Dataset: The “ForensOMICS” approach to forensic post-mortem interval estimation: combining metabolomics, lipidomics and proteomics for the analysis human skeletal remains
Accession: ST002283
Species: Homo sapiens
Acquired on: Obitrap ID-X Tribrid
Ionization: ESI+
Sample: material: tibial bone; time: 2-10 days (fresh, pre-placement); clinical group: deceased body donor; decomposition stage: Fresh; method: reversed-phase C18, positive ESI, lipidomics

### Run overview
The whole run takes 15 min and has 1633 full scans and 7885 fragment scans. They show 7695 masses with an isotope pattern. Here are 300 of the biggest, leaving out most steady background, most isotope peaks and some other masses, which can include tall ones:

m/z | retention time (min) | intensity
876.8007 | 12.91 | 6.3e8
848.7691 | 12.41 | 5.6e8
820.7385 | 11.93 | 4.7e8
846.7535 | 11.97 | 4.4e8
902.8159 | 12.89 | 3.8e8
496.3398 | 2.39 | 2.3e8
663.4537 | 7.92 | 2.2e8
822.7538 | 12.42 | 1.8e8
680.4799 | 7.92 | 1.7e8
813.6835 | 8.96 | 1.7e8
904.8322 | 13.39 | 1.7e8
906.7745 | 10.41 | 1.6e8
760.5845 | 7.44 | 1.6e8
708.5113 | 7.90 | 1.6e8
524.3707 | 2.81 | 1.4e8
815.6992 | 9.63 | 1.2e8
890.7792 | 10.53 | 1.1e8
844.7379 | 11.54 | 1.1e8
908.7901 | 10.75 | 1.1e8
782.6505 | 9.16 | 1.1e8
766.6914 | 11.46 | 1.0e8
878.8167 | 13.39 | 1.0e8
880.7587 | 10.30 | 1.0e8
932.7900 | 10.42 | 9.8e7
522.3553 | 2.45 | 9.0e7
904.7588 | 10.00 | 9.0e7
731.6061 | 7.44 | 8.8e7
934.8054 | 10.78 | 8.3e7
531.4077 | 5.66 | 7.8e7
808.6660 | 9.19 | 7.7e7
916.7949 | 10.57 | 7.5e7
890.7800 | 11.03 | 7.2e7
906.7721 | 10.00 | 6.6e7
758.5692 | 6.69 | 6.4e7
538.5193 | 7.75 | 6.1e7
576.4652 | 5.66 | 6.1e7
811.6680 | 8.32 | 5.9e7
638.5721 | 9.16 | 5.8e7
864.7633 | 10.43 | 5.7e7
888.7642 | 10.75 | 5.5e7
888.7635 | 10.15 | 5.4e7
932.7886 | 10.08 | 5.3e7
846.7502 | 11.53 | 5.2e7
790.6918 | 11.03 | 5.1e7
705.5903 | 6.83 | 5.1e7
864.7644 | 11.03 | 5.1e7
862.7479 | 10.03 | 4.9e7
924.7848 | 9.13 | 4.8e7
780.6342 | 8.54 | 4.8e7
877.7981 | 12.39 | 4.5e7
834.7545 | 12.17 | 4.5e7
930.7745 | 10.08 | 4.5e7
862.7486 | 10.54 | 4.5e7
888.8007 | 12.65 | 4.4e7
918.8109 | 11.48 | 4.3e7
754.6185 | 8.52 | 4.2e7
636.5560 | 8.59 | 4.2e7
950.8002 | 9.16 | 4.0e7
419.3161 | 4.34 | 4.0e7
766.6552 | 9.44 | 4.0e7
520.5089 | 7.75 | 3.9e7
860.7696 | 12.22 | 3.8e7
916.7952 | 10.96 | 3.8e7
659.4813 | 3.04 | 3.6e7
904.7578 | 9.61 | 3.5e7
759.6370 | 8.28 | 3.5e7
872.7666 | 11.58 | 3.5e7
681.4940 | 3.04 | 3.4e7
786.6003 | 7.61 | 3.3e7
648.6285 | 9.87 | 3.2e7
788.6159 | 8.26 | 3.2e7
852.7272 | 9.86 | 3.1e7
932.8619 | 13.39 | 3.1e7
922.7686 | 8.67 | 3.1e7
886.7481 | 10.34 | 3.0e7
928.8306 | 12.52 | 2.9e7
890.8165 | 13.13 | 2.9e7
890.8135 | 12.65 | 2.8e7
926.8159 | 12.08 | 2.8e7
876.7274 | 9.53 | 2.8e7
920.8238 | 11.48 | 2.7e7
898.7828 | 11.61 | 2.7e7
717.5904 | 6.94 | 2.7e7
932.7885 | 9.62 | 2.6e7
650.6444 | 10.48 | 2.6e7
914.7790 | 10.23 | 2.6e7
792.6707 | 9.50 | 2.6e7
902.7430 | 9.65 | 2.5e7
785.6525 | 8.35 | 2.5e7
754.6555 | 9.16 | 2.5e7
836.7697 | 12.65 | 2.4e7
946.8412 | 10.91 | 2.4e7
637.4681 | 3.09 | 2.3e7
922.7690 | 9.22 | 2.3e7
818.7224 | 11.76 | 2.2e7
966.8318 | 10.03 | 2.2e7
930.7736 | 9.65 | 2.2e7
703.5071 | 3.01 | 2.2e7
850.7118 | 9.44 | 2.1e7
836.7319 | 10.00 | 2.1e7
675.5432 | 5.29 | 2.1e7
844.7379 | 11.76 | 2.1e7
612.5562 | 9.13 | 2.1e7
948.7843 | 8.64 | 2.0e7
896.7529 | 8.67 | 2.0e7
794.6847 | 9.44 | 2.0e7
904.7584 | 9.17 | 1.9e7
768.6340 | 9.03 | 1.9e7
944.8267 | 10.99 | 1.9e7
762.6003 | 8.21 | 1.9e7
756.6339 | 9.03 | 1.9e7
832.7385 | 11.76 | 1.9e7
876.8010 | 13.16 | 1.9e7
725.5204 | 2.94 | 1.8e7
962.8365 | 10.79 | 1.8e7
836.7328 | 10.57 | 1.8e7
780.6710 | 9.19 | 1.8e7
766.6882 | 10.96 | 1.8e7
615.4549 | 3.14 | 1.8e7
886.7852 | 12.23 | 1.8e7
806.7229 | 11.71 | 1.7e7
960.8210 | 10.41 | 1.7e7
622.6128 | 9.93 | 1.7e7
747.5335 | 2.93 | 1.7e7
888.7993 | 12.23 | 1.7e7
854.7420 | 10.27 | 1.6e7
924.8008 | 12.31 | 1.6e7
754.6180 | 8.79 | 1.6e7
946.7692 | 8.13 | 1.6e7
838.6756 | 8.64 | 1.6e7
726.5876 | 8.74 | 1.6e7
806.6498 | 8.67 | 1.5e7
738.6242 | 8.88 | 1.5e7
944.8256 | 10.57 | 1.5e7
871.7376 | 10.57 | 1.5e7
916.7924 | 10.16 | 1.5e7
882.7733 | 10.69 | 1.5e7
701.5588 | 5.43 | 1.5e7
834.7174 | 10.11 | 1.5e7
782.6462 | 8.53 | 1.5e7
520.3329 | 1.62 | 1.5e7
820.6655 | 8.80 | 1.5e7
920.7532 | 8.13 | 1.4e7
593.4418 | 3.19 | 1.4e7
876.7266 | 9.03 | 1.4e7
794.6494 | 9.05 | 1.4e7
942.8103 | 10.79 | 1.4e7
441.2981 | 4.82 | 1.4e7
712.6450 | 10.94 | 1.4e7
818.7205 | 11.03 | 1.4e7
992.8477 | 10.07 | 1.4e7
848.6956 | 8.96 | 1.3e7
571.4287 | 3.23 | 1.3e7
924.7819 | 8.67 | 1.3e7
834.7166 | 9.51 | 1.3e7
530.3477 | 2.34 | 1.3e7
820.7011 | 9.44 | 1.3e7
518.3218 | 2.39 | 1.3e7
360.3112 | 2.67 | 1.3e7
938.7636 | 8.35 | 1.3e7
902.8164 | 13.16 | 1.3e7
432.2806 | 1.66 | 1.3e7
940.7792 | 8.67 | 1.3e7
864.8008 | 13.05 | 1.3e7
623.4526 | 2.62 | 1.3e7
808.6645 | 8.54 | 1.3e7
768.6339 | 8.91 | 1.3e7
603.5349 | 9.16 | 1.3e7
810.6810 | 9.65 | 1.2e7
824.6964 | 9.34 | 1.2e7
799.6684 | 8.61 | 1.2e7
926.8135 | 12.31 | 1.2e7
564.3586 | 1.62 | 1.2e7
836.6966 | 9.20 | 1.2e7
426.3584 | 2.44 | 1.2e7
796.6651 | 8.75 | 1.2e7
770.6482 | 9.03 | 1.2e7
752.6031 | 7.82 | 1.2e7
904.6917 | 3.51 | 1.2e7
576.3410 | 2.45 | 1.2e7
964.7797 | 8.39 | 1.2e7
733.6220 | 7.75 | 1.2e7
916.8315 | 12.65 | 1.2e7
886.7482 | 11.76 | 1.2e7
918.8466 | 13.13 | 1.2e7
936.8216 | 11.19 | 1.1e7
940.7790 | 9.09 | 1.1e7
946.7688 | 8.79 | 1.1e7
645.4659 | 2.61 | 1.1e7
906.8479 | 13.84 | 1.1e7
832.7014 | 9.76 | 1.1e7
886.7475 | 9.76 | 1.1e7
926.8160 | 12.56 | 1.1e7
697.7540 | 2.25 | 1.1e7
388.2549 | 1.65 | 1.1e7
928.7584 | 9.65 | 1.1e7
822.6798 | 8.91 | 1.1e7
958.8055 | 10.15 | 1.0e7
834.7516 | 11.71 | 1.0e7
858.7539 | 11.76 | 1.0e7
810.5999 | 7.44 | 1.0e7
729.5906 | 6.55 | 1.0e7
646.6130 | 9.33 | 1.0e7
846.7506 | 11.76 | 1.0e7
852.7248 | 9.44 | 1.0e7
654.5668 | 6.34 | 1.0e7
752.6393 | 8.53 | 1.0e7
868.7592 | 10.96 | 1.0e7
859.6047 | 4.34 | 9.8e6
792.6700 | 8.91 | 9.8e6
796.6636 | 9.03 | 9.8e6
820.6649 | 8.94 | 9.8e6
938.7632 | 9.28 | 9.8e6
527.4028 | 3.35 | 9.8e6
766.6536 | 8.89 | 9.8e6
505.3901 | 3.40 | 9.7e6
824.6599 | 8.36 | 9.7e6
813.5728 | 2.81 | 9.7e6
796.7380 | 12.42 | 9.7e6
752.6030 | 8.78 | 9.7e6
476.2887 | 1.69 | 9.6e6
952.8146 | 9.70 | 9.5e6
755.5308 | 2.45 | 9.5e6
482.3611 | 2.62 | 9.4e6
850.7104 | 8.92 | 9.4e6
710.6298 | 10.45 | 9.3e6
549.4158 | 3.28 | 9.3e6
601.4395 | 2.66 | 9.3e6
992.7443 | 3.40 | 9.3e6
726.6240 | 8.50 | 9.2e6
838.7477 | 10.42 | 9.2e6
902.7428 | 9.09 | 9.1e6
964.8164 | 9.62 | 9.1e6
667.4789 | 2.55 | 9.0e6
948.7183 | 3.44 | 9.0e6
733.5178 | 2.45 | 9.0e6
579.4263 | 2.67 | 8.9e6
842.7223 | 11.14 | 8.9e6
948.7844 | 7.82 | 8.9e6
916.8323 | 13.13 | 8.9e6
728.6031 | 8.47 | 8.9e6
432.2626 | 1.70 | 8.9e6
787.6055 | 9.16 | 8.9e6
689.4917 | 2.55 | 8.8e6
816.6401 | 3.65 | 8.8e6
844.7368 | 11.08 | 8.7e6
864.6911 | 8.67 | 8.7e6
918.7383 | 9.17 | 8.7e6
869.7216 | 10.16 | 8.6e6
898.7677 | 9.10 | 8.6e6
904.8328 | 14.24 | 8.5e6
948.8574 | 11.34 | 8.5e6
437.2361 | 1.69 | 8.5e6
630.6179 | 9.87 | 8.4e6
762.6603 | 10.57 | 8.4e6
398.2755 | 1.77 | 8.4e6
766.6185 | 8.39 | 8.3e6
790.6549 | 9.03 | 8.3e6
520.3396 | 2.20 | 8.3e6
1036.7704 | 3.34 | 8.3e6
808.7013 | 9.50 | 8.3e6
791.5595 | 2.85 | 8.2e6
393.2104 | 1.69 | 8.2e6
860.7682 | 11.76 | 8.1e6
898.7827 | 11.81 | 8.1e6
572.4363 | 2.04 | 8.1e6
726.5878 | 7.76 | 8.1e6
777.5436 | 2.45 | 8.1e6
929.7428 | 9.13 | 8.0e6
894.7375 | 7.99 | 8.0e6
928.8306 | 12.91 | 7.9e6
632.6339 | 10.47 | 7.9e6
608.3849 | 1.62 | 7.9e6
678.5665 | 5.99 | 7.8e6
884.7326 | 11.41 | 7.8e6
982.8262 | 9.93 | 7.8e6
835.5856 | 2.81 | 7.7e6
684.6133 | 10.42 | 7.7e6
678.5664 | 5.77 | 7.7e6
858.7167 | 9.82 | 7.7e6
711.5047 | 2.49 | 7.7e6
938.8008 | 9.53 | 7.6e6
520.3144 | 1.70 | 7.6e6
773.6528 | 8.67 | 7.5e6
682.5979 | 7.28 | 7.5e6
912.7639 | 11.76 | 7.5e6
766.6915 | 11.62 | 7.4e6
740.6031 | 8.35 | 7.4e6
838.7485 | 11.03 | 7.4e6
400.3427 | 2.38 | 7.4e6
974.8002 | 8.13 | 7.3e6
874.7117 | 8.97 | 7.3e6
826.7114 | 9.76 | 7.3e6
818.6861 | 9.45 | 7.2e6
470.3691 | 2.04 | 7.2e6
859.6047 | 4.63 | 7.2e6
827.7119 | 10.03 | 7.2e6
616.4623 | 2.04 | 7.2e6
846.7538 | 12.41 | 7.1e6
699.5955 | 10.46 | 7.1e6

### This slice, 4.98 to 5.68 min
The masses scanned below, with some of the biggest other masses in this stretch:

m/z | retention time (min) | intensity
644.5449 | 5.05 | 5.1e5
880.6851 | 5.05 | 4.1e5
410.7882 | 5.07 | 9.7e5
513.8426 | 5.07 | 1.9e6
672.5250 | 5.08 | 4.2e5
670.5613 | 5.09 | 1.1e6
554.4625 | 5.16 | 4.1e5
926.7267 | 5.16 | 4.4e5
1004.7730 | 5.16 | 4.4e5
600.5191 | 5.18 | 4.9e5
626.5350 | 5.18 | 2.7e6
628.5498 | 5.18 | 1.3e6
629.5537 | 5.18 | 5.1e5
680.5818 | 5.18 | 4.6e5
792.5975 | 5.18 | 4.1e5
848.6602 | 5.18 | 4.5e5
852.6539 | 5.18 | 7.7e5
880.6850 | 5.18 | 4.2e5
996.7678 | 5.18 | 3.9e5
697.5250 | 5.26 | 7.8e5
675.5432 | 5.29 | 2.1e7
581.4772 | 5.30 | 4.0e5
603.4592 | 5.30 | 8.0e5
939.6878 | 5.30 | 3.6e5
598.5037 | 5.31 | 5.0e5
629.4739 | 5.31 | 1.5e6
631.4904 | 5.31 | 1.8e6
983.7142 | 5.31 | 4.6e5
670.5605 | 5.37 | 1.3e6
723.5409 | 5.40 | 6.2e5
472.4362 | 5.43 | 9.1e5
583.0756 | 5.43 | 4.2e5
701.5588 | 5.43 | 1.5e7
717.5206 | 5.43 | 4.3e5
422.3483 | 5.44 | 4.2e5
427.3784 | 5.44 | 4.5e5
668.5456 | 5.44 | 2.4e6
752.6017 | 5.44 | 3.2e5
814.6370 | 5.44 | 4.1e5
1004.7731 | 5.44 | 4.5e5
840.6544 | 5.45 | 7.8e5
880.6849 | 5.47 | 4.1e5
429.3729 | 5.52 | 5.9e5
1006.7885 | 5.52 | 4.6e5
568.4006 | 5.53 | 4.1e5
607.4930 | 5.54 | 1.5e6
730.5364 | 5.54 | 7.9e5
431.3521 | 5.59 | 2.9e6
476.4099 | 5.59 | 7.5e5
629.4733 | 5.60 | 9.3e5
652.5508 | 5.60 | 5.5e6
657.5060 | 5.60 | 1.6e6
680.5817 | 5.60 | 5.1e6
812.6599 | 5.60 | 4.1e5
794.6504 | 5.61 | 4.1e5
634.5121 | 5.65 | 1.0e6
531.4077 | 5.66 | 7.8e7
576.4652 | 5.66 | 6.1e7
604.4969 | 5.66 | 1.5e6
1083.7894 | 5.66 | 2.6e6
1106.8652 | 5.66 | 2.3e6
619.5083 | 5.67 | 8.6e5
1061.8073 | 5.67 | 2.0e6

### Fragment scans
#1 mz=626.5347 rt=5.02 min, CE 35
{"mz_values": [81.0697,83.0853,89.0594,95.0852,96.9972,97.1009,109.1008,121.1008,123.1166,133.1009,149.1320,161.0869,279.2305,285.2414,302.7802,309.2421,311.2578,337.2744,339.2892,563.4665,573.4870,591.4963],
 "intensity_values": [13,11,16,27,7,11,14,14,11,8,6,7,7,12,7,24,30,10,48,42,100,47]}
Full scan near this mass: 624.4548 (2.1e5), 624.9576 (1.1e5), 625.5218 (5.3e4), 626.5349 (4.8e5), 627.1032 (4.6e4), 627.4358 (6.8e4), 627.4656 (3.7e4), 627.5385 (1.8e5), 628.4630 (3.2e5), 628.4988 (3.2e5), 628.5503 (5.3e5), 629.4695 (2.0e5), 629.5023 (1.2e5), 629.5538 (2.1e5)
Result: Composition C37H72NO6+; not identified further.
Peak assignments:
- m/z 591.4963 C37H67O5+ (H2O + NH3 lost)
- m/z 573.4870 C37H65O4+ (2 H2O + NH3 lost)
- m/z 563.4665 C35H63O5+
- m/z 339.2892 C21H39O3+
- m/z 337.2744 C24H35N+•
- m/z 311.2578 C19H35O3+
- m/z 309.2421 C19H33O3+
- m/z 285.2414 C17H33O3+
- m/z 279.2305 C18H31O2+
- m/z 149.1320 C11H17+
- m/z 133.1009 C10H13+
- m/z 123.1166 C9H15+
- m/z 121.1008 C9H13+
- m/z 109.1008 C8H13+
- m/z 97.1009 C7H13+
- m/z 95.0852 C7H11+
- m/z 83.0853 C6H11+
- m/z 81.0697 C6H9+

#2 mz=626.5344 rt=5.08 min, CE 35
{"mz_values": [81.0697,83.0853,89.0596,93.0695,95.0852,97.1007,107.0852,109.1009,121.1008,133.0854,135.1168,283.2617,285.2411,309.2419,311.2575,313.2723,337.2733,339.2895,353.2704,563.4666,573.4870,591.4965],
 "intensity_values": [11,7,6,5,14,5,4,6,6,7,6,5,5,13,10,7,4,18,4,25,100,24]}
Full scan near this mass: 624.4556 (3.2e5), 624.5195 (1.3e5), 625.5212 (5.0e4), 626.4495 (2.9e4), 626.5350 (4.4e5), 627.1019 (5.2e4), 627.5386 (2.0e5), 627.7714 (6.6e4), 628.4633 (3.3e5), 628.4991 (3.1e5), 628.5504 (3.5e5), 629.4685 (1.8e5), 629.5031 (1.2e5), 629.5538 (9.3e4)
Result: Composition C37H72NO6+; not identified further.
Peak assignments:
- m/z 591.4965 C37H67O5+ (H2O + NH3 lost)
- m/z 573.4870 C37H65O4+ (2 H2O + NH3 lost)
- m/z 563.4666 C35H63O5+
- m/z 339.2895 C21H39O3+
- m/z 337.2733 C21H37O3+
- m/z 313.2723 C19H37O3+
- m/z 311.2575 C19H35O3+
- m/z 309.2419 C19H33O3+
- m/z 285.2411 C17H33O3+
- m/z 283.2617 C18H35O2+
- m/z 135.1168 C10H15+
- m/z 121.1008 C9H13+
- m/z 109.1009 C8H13+
- m/z 97.1007 C7H13+
- m/z 95.0852 C7H11+
- m/z 93.0695 C7H9+
- m/z 83.0853 C6H11+
- m/z 81.0697 C6H9+

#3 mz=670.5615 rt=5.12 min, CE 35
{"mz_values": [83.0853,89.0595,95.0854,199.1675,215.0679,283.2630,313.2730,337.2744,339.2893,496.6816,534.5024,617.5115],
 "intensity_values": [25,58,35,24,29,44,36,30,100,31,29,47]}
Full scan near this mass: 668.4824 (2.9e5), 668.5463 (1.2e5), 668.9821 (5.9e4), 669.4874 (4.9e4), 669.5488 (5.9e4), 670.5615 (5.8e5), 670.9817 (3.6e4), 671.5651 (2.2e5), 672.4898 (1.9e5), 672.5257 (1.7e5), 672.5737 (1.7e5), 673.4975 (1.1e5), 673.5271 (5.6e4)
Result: Ion formula probably C39H76NO7+.
Peak assignments:
- m/z 617.5115 C39H69O5+ (2 H2O + NH3 lost)
- m/z 534.5024 C38H64N+
- m/z 339.2893 C21H39O3+
- m/z 337.2744 C24H35N+•
- m/z 313.2730 C19H37O3+
- m/z 283.2630 C18H35O2+
- m/z 95.0854 C7H11+
- m/z 83.0853 C6H11+

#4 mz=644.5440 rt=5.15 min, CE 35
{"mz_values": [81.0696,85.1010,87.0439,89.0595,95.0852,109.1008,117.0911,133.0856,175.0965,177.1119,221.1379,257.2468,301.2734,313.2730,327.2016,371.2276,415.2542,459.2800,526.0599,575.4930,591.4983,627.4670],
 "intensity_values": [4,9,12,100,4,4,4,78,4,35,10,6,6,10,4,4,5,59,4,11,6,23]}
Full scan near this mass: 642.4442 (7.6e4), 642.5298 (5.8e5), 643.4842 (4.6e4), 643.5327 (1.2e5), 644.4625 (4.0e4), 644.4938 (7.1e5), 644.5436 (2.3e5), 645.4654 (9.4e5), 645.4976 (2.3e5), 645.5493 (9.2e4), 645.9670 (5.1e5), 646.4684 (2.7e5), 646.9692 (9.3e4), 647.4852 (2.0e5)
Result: Ion formula probably C37H74NO7+. The spectrum may be mixed.
Peak assignments:
- m/z 591.4983 C37H67O5+ (2 H2O + NH3 lost)
- m/z 313.2730 C19H37O3+
- m/z 301.2734 C18H37O3+
- m/z 257.2468 C16H33O2+
- m/z 95.0852 C7H11+
- m/z 87.0439 C4H7O2+
- m/z 85.1010 C6H13+

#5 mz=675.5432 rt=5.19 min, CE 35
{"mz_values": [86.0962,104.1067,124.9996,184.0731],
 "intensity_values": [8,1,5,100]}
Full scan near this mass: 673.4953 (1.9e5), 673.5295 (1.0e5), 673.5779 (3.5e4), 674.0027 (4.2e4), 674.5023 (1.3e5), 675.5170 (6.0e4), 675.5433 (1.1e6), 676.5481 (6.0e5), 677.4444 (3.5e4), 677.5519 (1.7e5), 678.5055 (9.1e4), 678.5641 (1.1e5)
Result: Likely formula C37H75N2O6P ([M+H]+, ion C37H76N2O6P+).
Peak assignments:
- m/z 184.0731 C5H15NO4P+
- m/z 124.9996 C2H6O4P+
- m/z 86.0962 C5H12N+

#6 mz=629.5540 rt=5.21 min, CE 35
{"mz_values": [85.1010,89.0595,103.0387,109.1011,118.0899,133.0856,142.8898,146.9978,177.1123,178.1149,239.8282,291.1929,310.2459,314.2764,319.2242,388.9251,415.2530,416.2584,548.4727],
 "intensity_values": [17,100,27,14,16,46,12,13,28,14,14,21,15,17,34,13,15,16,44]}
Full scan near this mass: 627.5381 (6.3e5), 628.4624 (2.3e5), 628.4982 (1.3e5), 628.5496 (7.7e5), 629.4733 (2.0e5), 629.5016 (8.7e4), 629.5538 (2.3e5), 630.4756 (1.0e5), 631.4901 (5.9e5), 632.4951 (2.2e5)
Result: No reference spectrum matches. Formula: undetermined. Fragments with one fitting formula: 133.0856 C6H13O3+, 109.1011 C8H13+, 103.0387 C4H7O3+, 89.0595 C4H9O2+, 85.1010 C6H13+. Commonly read as 133.0856 (polyethylene glycol unit), 89.0595 (polyethylene glycol unit), though other structures fit. The spectrum may be mixed.

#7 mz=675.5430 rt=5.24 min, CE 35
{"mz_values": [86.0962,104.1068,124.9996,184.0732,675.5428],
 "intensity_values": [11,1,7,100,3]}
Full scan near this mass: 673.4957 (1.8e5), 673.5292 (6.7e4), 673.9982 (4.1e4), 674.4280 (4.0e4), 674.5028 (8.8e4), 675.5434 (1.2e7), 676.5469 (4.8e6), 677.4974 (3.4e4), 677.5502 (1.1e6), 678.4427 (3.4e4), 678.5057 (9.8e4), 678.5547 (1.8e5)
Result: Likely formula C37H75N2O6P ([M+H]+, ion C37H76N2O6P+).
Peak assignments:
- m/z 675.5428 C37H76N2O6P+ (precursor)
- m/z 184.0732 C5H15NO4P+
- m/z 124.9996 C2H6O4P+
- m/z 86.0962 C5H12N+

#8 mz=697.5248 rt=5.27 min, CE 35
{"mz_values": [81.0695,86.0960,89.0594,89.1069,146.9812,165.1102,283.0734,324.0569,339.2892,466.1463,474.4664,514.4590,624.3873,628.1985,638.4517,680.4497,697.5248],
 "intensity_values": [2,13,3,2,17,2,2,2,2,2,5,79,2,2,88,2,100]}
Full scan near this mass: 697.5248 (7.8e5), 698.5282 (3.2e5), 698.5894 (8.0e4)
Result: Elutes with scan 5, and together they fit one molecule, C37H75N2O6P, as [M+H]+ there and [M+Na]+ here. Lipid SM 32:1;O2 (C37H75N2O6P, [M+Na]+); chains and positions are not fixed.
Peak assignments:
- m/z 697.5248 C37H75N2NaO6P+ (precursor)
- m/z 638.4517 C34H66NNaO6P+ (C3H9N lost)
- m/z 474.4664 C32H60NO+
- m/z 146.9812 C2H5NaO4P+
- m/z 86.0960 C5H12N+

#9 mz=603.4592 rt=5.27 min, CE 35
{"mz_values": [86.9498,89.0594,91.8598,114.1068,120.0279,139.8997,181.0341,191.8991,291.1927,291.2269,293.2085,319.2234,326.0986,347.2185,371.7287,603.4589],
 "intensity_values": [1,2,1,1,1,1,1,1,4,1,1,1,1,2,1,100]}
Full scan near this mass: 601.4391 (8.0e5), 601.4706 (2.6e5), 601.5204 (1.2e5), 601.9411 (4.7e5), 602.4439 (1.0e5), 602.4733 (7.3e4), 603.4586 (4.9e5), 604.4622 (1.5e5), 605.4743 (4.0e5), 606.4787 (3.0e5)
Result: Ion formula probably C35H64NaO6+.
Peak assignments:
- m/z 603.4589 C35H64NaO6+ (precursor)
- m/z 347.2185 C19H32NaO4+
- m/z 319.2234 C18H32NaO3+
- m/z 293.2085 C16H30NaO3+
- m/z 291.1927 C16H28NaO3+

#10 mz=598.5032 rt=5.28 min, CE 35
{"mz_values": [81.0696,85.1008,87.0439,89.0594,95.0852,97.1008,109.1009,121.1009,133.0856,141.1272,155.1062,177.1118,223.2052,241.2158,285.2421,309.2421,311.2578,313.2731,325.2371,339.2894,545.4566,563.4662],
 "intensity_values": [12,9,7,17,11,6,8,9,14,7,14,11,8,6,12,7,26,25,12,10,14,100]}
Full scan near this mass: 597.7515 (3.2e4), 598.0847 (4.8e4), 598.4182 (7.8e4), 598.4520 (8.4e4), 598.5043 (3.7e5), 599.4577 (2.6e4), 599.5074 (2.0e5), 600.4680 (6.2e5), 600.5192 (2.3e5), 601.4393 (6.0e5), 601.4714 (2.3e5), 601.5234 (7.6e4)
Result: Appears at about the same time as scan 9, and together they fit one molecule, C35H64O6, as [M+Na]+ there and [M+NH4]+ here. That would make the ion C35H68NO6+.
Peak assignments:
- m/z 563.4662 C35H63O5+ (H2O + NH3 lost)
- m/z 545.4566 C35H61O4+ (2 H2O + NH3 lost)
- m/z 339.2894 C21H39O3+
- m/z 325.2371 C19H33O4+
- m/z 313.2731 C19H37O3+
- m/z 311.2578 C19H35O3+
- m/z 309.2421 C19H33O3+
- m/z 285.2421 C17H33O3+
- m/z 241.2158 C15H29O2+
- m/z 223.2052 C15H27O+
- m/z 155.1062 C9H15O2+
- m/z 141.1272 C9H17O+
- m/z 121.1009 C9H13+
- m/z 109.1009 C8H13+
- m/z 97.1008 C7H13+
- m/z 95.0852 C7H11+
- m/z 87.0439 C4H7O2+
- m/z 85.1008 C6H13+
- m/z 81.0696 C6H9+

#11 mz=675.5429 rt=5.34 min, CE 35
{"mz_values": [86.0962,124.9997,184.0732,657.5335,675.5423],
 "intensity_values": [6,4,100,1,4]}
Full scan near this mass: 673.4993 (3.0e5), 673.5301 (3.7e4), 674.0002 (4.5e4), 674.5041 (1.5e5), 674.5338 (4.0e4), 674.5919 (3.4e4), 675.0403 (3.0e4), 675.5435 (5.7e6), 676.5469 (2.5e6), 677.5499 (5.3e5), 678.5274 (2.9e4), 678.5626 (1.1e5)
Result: Appears at about the same time as scan 8, and the two masses fit one molecule, C37H75N2O6P, as [M+Na]+ there and [M+H]+ here. The ion is then C37H76N2O6P+.
Peak assignments:
- m/z 675.5423 C37H76N2O6P+ (precursor)
- m/z 184.0732 C5H15NO4P+
- m/z 86.0962 C5H12N+

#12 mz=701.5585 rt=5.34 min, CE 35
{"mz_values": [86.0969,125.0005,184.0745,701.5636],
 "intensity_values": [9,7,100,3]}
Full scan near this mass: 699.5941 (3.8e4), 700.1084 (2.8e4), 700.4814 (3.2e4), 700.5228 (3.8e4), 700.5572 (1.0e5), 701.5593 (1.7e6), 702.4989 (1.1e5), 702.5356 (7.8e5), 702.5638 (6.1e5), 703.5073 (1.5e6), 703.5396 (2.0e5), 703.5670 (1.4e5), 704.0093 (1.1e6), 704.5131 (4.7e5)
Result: Lipid SM 34:2;O2 (C39H77N2O6P, [M+H]+); chains and positions are not fixed.
Peak assignments:
- m/z 701.5636 C39H78N2O6P+ (precursor)
- m/z 125.0005 C2H6O4P+
- m/z 86.0969 C5H12N+

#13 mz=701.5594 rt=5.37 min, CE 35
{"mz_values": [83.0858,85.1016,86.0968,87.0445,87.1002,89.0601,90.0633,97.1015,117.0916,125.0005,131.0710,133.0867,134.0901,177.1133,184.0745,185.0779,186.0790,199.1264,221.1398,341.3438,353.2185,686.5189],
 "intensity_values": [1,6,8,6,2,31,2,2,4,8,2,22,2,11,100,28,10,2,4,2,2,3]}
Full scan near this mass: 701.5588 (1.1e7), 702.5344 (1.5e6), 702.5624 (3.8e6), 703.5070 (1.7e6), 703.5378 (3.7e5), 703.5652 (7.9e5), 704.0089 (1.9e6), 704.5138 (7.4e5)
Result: Lipid SM 34:2;O2 (C39H77N2O6P, [M+H]+); chains and positions are not fixed.
Peak assignments:
- m/z 125.0005 C2H6O4P+
- m/z 87.0445 C4H7O2+
- m/z 86.0968 C5H12N+
- m/z 85.1016 C6H13+

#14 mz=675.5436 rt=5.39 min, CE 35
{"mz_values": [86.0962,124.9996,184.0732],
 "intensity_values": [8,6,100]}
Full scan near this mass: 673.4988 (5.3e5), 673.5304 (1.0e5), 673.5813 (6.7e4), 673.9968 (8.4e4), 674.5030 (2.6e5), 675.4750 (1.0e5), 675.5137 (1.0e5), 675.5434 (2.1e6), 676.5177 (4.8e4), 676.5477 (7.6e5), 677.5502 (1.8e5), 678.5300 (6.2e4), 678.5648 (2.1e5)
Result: Appears at about the same time as scan 8, and together they fit one molecule, C37H75N2O6P, as [M+Na]+ there and [M+H]+ here. That would make the ion C37H76N2O6P+.
Peak assignments:
- m/z 184.0732 C5H15NO4P+
- m/z 124.9996 C2H6O4P+
- m/z 86.0962 C5H12N+

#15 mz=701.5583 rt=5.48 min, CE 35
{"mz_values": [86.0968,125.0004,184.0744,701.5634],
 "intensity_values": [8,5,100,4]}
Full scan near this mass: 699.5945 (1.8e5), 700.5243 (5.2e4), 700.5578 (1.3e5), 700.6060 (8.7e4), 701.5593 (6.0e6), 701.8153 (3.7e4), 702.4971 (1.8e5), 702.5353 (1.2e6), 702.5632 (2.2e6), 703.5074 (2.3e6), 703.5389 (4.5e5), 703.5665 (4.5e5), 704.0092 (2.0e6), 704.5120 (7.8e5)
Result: Lipid SM 34:2;O2 (C39H77N2O6P, [M+H]+); chains and positions are not fixed.
Peak assignments:
- m/z 701.5634 C39H78N2O6P+ (precursor)
- m/z 125.0004 C2H6O4P+
- m/z 86.0968 C5H12N+

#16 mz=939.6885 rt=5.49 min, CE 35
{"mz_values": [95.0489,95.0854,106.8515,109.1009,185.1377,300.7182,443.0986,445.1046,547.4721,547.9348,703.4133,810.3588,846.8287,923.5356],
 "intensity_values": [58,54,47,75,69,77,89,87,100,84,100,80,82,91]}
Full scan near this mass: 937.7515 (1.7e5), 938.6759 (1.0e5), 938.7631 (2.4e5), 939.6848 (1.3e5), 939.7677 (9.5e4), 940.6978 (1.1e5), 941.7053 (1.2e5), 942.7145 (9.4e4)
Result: Ion formula probably C55H96NaO10+. Another ion of the same compound would help confirm this. Much of the strong signal is not assigned to this ion.

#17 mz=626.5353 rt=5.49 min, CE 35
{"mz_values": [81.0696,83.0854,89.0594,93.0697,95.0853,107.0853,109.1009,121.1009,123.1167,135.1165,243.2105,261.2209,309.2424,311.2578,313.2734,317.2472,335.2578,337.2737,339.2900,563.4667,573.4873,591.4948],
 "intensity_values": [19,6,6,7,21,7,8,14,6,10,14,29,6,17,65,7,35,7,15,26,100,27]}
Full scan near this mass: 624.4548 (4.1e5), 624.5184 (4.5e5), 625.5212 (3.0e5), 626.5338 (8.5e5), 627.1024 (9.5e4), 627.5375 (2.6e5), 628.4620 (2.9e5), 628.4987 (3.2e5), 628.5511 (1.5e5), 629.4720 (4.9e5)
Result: Likely formula C37H68O6 ([M+NH4]+, ion C37H72NO6+).
Peak assignments:
- m/z 591.4948 C37H67O5+ (H2O + NH3 lost)
- m/z 573.4873 C37H65O4+ (2 H2O + NH3 lost)
- m/z 563.4667 C35H63O5+
- m/z 339.2900 C21H39O3+
- m/z 337.2737 C21H37O3+
- m/z 335.2578 C21H35O3+
- m/z 317.2472 C21H33O2+
- m/z 313.2734 C19H37O3+
- m/z 311.2578 C19H35O3+
- m/z 309.2424 C19H33O3+
- m/z 261.2209 C18H29O+
- m/z 243.2105 C18H27+
- m/z 135.1165 C10H15+
- m/z 123.1167 C9H15+
- m/z 121.1009 C9H13+
- m/z 109.1009 C8H13+
- m/z 107.0853 C8H11+
- m/z 95.0853 C7H11+
- m/z 93.0697 C7H9+
- m/z 83.0854 C6H11+
- m/z 81.0696 C6H9+

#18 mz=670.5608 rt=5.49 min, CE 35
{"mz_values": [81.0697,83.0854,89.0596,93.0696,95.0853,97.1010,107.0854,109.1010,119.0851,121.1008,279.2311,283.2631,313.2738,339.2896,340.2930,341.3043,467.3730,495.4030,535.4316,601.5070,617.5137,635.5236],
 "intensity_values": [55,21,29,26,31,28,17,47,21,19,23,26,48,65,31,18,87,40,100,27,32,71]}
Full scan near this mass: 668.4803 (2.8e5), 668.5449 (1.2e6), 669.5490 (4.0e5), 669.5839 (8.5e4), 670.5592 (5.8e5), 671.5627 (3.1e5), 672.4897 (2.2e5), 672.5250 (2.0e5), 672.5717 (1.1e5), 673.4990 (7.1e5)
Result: Ion formula probably C39H76NO7+. This scan alone may not settle the call.
Peak assignments:
- m/z 635.5236 C39H71O6+ (H2O + NH3 lost)
- m/z 617.5137 C39H69O5+ (2 H2O + NH3 lost)
- m/z 601.5070 C38H67NO4+•
- m/z 495.4030 C30H55O5+
- m/z 467.3730 C28H51O5+
- m/z 341.3043 C21H41O3+
- m/z 339.2896 C21H39O3+
- m/z 313.2738 C19H37O3+
- m/z 283.2631 C18H35O2+
- m/z 279.2311 C18H31O2+
- m/z 121.1008 C9H13+
- m/z 119.0851 C9H11+
- m/z 109.1010 C8H13+
- m/z 107.0854 C8H11+
- m/z 97.1010 C7H13+
- m/z 95.0853 C7H11+
- m/z 93.0696 C7H9+
- m/z 83.0854 C6H11+
- m/z 81.0697 C6H9+

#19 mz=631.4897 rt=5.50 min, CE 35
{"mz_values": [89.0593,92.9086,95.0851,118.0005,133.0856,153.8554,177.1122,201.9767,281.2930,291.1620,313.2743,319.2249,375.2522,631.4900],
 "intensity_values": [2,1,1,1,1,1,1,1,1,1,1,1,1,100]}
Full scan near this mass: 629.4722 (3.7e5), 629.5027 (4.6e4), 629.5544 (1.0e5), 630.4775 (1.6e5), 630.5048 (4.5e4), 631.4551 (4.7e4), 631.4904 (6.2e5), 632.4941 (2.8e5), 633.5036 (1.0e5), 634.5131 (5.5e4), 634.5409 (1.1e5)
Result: Ion formula probably C37H68NaO6+.
Peak assignments:
- m/z 631.4900 C37H68NaO6+ (precursor)
- m/z 313.2743 C19H37O3+
- m/z 95.0851 C7H11+

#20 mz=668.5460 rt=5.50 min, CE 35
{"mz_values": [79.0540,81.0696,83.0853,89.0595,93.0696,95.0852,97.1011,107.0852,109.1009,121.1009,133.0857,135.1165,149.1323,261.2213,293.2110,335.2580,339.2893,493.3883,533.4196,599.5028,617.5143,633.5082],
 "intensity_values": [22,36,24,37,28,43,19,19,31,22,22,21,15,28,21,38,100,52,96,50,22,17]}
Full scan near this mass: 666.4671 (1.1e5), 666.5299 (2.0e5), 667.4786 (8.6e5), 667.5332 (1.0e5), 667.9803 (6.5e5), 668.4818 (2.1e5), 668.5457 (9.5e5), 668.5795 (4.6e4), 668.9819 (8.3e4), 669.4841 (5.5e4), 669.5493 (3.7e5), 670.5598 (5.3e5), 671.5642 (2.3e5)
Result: Ion formula probably C39H74NO7+. The spectrum may be mixed.
Peak assignments:
- m/z 633.5082 C39H69O6+ (H2O + NH3 lost)
- m/z 493.3883 C30H53O5+
- m/z 339.2893 C21H39O3+
- m/z 335.2580 C21H35O3+
- m/z 293.2110 C18H29O3+
- m/z 261.2213 C18H29O+
- m/z 149.1323 C11H17+
- m/z 135.1165 C10H15+
- m/z 121.1009 C9H13+
- m/z 109.1009 C8H13+
- m/z 107.0852 C8H11+
- m/z 97.1011 C7H13+
- m/z 95.0852 C7H11+
- m/z 93.0696 C7H9+
- m/z 83.0853 C6H11+
- m/z 81.0696 C6H9+
- m/z 79.0540 C6H7+

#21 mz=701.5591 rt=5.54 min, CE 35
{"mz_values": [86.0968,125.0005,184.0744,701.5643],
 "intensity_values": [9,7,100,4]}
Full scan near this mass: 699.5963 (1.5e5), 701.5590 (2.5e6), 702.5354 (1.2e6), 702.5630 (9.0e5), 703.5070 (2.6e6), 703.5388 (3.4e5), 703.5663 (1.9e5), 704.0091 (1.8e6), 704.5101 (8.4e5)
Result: Lipid SM 34:2;O2 (C39H77N2O6P, [M+H]+); chains and positions are not fixed.
Peak assignments:
- m/z 701.5643 C39H78N2O6P+ (precursor)
- m/z 125.0005 C2H6O4P+
- m/z 86.0968 C5H12N+

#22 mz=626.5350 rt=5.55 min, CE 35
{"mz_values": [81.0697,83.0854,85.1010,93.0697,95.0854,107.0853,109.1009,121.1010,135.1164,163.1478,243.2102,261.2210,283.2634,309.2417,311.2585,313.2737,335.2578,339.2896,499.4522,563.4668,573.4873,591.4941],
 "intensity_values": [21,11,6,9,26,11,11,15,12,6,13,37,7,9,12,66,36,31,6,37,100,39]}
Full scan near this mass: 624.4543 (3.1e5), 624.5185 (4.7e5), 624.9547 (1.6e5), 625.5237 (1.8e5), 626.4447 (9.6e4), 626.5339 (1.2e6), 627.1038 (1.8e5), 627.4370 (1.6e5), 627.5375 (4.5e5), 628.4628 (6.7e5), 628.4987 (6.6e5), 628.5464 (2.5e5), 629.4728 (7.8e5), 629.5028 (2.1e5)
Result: Likely formula C37H68O6 ([M+NH4]+, ion C37H72NO6+).
Peak assignments:
- m/z 573.4873 C37H65O4+ (2 H2O + NH3 lost)
- m/z 563.4668 C35H63O5+
- m/z 339.2896 C21H39O3+
- m/z 335.2578 C21H35O3+
- m/z 313.2737 C19H37O3+
- m/z 311.2585 C19H35O3+
- m/z 309.2417 C19H33O3+
- m/z 283.2634 C18H35O2+
- m/z 261.2210 C18H29O+
- m/z 243.2102 C18H27+
- m/z 163.1478 C12H19+
- m/z 135.1164 C10H15+
- m/z 121.1010 C9H13+
- m/z 109.1009 C8H13+
- m/z 107.0853 C8H11+
- m/z 95.0854 C7H11+
- m/z 93.0697 C7H9+
- m/z 85.1010 C6H13+
- m/z 83.0854 C6H11+
- m/z 81.0697 C6H9+

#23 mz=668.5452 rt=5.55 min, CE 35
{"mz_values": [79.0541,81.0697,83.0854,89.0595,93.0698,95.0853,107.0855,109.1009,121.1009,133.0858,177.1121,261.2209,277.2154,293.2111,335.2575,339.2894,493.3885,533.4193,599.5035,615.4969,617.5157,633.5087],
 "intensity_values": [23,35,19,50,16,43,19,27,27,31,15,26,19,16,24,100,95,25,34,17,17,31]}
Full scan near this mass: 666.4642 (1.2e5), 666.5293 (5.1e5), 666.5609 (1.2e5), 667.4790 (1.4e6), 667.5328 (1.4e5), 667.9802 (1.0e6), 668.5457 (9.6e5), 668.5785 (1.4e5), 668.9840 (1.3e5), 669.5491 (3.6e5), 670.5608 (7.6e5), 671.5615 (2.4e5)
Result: Ion formula probably C39H74NO7+. The spectrum may be mixed.
Peak assignments:
- m/z 633.5087 C39H69O6+ (H2O + NH3 lost)
- m/z 615.4969 C39H67O5+ (2 H2O + NH3 lost)
- m/z 493.3885 C30H53O5+
- m/z 339.2894 C21H39O3+
- m/z 335.2575 C21H35O3+
- m/z 293.2111 C18H29O3+
- m/z 277.2154 C18H29O2+
- m/z 261.2209 C18H29O+
- m/z 121.1009 C9H13+
- m/z 109.1009 C8H13+
- m/z 107.0855 C8H11+
- m/z 95.0853 C7H11+
- m/z 93.0698 C7H9+
- m/z 83.0854 C6H11+
- m/z 81.0697 C6H9+
- m/z 79.0541 C6H7+

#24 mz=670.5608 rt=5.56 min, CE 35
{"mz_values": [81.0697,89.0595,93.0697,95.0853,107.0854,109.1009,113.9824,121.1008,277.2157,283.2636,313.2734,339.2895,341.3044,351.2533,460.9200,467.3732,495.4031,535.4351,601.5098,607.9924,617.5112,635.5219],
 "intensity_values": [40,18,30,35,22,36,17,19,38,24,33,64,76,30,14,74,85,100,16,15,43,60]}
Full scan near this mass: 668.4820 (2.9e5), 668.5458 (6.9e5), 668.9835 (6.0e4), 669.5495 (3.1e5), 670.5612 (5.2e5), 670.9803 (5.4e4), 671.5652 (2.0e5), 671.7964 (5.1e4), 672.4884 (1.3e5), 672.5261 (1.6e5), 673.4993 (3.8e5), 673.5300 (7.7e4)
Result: Ion formula probably C39H76NO7+. This scan alone may not settle the call.
Peak assignments:
- m/z 635.5219 C39H71O6+ (H2O + NH3 lost)
- m/z 617.5112 C39H69O5+ (2 H2O + NH3 lost)
- m/z 495.4031 C30H55O5+
- m/z 467.3732 C28H51O5+
- m/z 351.2533 C21H35O4+
- m/z 341.3044 C21H41O3+
- m/z 339.2895 C21H39O3+
- m/z 313.2734 C19H37O3+
- m/z 283.2636 C18H35O2+
- m/z 277.2157 C18H29O2+
- m/z 121.1008 C9H13+
- m/z 113.9824 C3NO4+
- m/z 109.1009 C8H13+
- m/z 107.0854 C8H11+
- m/z 95.0853 C7H11+
- m/z 93.0697 C7H9+
- m/z 81.0697 C6H9+

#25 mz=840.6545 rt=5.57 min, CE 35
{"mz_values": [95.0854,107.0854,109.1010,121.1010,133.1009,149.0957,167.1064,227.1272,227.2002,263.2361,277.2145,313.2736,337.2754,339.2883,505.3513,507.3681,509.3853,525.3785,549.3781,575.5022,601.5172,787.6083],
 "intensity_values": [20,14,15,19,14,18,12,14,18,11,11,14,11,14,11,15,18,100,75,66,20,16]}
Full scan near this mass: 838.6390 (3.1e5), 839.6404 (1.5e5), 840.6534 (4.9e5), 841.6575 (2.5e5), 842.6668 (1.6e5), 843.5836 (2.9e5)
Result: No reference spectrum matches. Formula: undetermined. Fragments with one fitting formula: 149.0957 C10H13O+, 133.1009 C10H13+, 121.1010 C9H13+, 109.1010 C8H13+, 107.0854 C8H11+, 95.0854 C7H11+.

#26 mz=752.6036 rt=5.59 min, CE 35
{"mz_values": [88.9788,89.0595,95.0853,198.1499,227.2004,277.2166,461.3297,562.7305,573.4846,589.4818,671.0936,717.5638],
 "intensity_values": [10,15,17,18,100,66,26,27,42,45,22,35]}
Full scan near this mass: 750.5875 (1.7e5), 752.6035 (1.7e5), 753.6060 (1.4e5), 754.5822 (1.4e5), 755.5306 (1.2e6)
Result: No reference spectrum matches. Candidate ion formulas, none certain: C44H82NO8+ 0.85. If right, neutral C44H81NO8, [M+H]+. Under C44H82NO8+: fragment formulas: 717.5638 C44H77O7+, 589.4818 C37H65O5+, 573.4846 C37H65O4+, 277.2166 C18H29O2+, 227.2004 C14H27O2+, 95.0853 C7H11+. Losses from the precursor: H2O + NH3 to 717.5638.

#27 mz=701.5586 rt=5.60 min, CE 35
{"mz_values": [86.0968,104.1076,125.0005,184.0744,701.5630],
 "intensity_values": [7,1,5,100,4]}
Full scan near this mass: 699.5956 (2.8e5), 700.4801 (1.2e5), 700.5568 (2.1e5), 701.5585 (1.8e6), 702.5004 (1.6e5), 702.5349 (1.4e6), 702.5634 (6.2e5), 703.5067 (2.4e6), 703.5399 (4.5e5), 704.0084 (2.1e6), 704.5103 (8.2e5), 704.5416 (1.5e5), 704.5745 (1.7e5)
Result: Lipid SM 34:2;O2 (C39H77N2O6P, [M+H]+); chains and positions are not fixed.
Peak assignments:
- m/z 701.5630 C39H78N2O6P+ (precursor)
- m/z 125.0005 C2H6O4P+
- m/z 86.0968 C5H12N+

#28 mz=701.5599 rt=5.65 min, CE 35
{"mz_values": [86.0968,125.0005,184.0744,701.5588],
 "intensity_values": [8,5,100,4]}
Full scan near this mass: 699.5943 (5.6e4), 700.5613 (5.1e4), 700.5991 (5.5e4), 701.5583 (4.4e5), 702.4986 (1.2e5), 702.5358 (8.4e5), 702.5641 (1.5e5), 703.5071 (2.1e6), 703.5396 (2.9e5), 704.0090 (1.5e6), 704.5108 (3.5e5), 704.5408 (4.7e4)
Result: Lipid SM 34:2;O2 (C39H77N2O6P, [M+H]+); chains and positions are not fixed.
Peak assignments:
- m/z 701.5588 C39H78N2O6P+ (precursor)
- m/z 125.0005 C2H6O4P+
- m/z 86.0968 C5H12N+

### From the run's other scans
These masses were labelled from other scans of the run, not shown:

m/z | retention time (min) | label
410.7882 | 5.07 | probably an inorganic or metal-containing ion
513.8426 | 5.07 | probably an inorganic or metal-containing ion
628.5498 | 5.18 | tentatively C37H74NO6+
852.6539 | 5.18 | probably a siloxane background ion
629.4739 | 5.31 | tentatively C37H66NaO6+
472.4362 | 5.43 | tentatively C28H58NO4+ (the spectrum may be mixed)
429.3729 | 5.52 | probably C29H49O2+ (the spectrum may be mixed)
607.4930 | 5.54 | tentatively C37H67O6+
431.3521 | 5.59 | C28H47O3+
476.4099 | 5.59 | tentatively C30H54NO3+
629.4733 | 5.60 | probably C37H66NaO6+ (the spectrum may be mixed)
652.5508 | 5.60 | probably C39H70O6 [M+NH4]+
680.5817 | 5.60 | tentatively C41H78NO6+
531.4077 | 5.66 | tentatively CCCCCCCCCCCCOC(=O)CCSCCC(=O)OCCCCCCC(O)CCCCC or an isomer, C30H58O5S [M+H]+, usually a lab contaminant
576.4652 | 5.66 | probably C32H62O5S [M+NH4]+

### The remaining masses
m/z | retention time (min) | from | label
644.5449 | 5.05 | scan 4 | tentatively C37H74NO7+ (the spectrum may be mixed)
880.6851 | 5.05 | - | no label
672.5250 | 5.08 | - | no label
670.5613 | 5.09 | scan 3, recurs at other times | tentatively C39H76NO7+ (perhaps background, or a peak's tail)
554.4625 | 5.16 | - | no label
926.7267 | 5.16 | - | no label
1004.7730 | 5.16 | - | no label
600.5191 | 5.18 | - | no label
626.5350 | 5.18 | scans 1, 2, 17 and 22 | probably C37H68O6 [M+NH4]+
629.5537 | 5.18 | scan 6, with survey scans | probably an isotope peak of 628.5498
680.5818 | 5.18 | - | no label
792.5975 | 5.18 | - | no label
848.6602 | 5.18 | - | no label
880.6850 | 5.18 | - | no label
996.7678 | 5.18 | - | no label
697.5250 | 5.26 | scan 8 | SM 32:1;O2, C37H75N2O6P [M+Na]+
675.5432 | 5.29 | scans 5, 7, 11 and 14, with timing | probably [M+H]+ of the molecule that gives 697.5250 (SM 32:1;O2)
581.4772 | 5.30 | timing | probably [M+H]+ of the molecule that gives 603.4592 (tentatively C35H64O6)
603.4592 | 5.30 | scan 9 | tentatively C35H64NaO6+, which with 581.4772 and 598.5037 fits [M+Na]+ of C35H64O6
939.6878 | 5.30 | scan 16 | tentatively C55H96NaO10+ (the spectrum may be mixed)
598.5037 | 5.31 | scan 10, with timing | probably [M+NH4]+ of the molecule that gives 603.4592 (tentatively C35H64O6)
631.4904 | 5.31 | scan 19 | tentatively C37H68NaO6+
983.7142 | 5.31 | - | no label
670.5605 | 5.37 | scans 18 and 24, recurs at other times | tentatively C39H76NO7+ (perhaps background, or a peak's tail)
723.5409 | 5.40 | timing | probably [M+Na]+ of the molecule that gives 701.5588 (SM 34:2;O2)
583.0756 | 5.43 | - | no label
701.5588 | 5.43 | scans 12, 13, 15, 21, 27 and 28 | SM 34:2;O2, C39H77N2O6P [M+H]+
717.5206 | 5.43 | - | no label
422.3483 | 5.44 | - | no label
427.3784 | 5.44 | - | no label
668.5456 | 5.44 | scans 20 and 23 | tentatively C39H74NO7+ (the spectrum may be mixed)
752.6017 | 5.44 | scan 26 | no label
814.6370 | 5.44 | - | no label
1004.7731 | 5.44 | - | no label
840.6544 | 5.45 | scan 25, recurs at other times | no label (perhaps background, or a peak's tail)
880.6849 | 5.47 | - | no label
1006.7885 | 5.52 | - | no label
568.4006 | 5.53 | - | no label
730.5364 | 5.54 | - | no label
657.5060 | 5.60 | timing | probably [M+Na]+ of the molecule that gives 652.5508 (C39H70O6)
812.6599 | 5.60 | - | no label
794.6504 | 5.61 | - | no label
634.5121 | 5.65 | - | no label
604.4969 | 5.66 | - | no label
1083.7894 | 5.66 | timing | probably [2M+Na]+ of the molecule that gives 531.4077 (tentatively CCCCCCCCCCCCOC(=O)CCSCCC(=O)OCCCCCCC(O)CCCCC or an isomer), usually a lab contaminant
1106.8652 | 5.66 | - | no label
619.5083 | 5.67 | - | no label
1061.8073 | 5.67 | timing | probably [2M+H]+ of the molecule that gives 531.4077 (tentatively CCCCCCCCCCCCOC(=O)CCSCCC(=O)OCCCCCCC(O)CCCCC or an isomer), usually a lab contaminant

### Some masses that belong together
- At 5.26 min, 2 masses probably come from one molecule, SM 32:1;O2 (C37H75N2O6P): 697.5250 [M+Na]+ and 675.5432 [M+H]+.
- At 5.30 min, 3 masses probably come from one molecule, C35H64O6: 603.4592 [M+Na]+, 581.4772 [M+H]+ and 598.5037 [M+NH4]+.
- At 5.43 min, 2 masses probably come from one molecule, SM 34:2;O2 (C39H77N2O6P): 701.5588 [M+H]+ and 723.5409 [M+Na]+.
- At 5.60 min, 2 masses probably come from one molecule, C39H70O6: 652.5508 [M+NH4]+ and 657.5060 [M+Na]+.
- At 5.66 min, 3 masses probably come from one molecule, tentatively CCCCCCCCCCCCOC(=O)CCSCCC(=O)OCCCCCCC(O)CCCCC or an isomer (C30H58O5S), usually a lab contaminant: 531.4077 [M+H]+, 1061.8073 [2M+H]+ and 1083.7894 [2M+Na]+.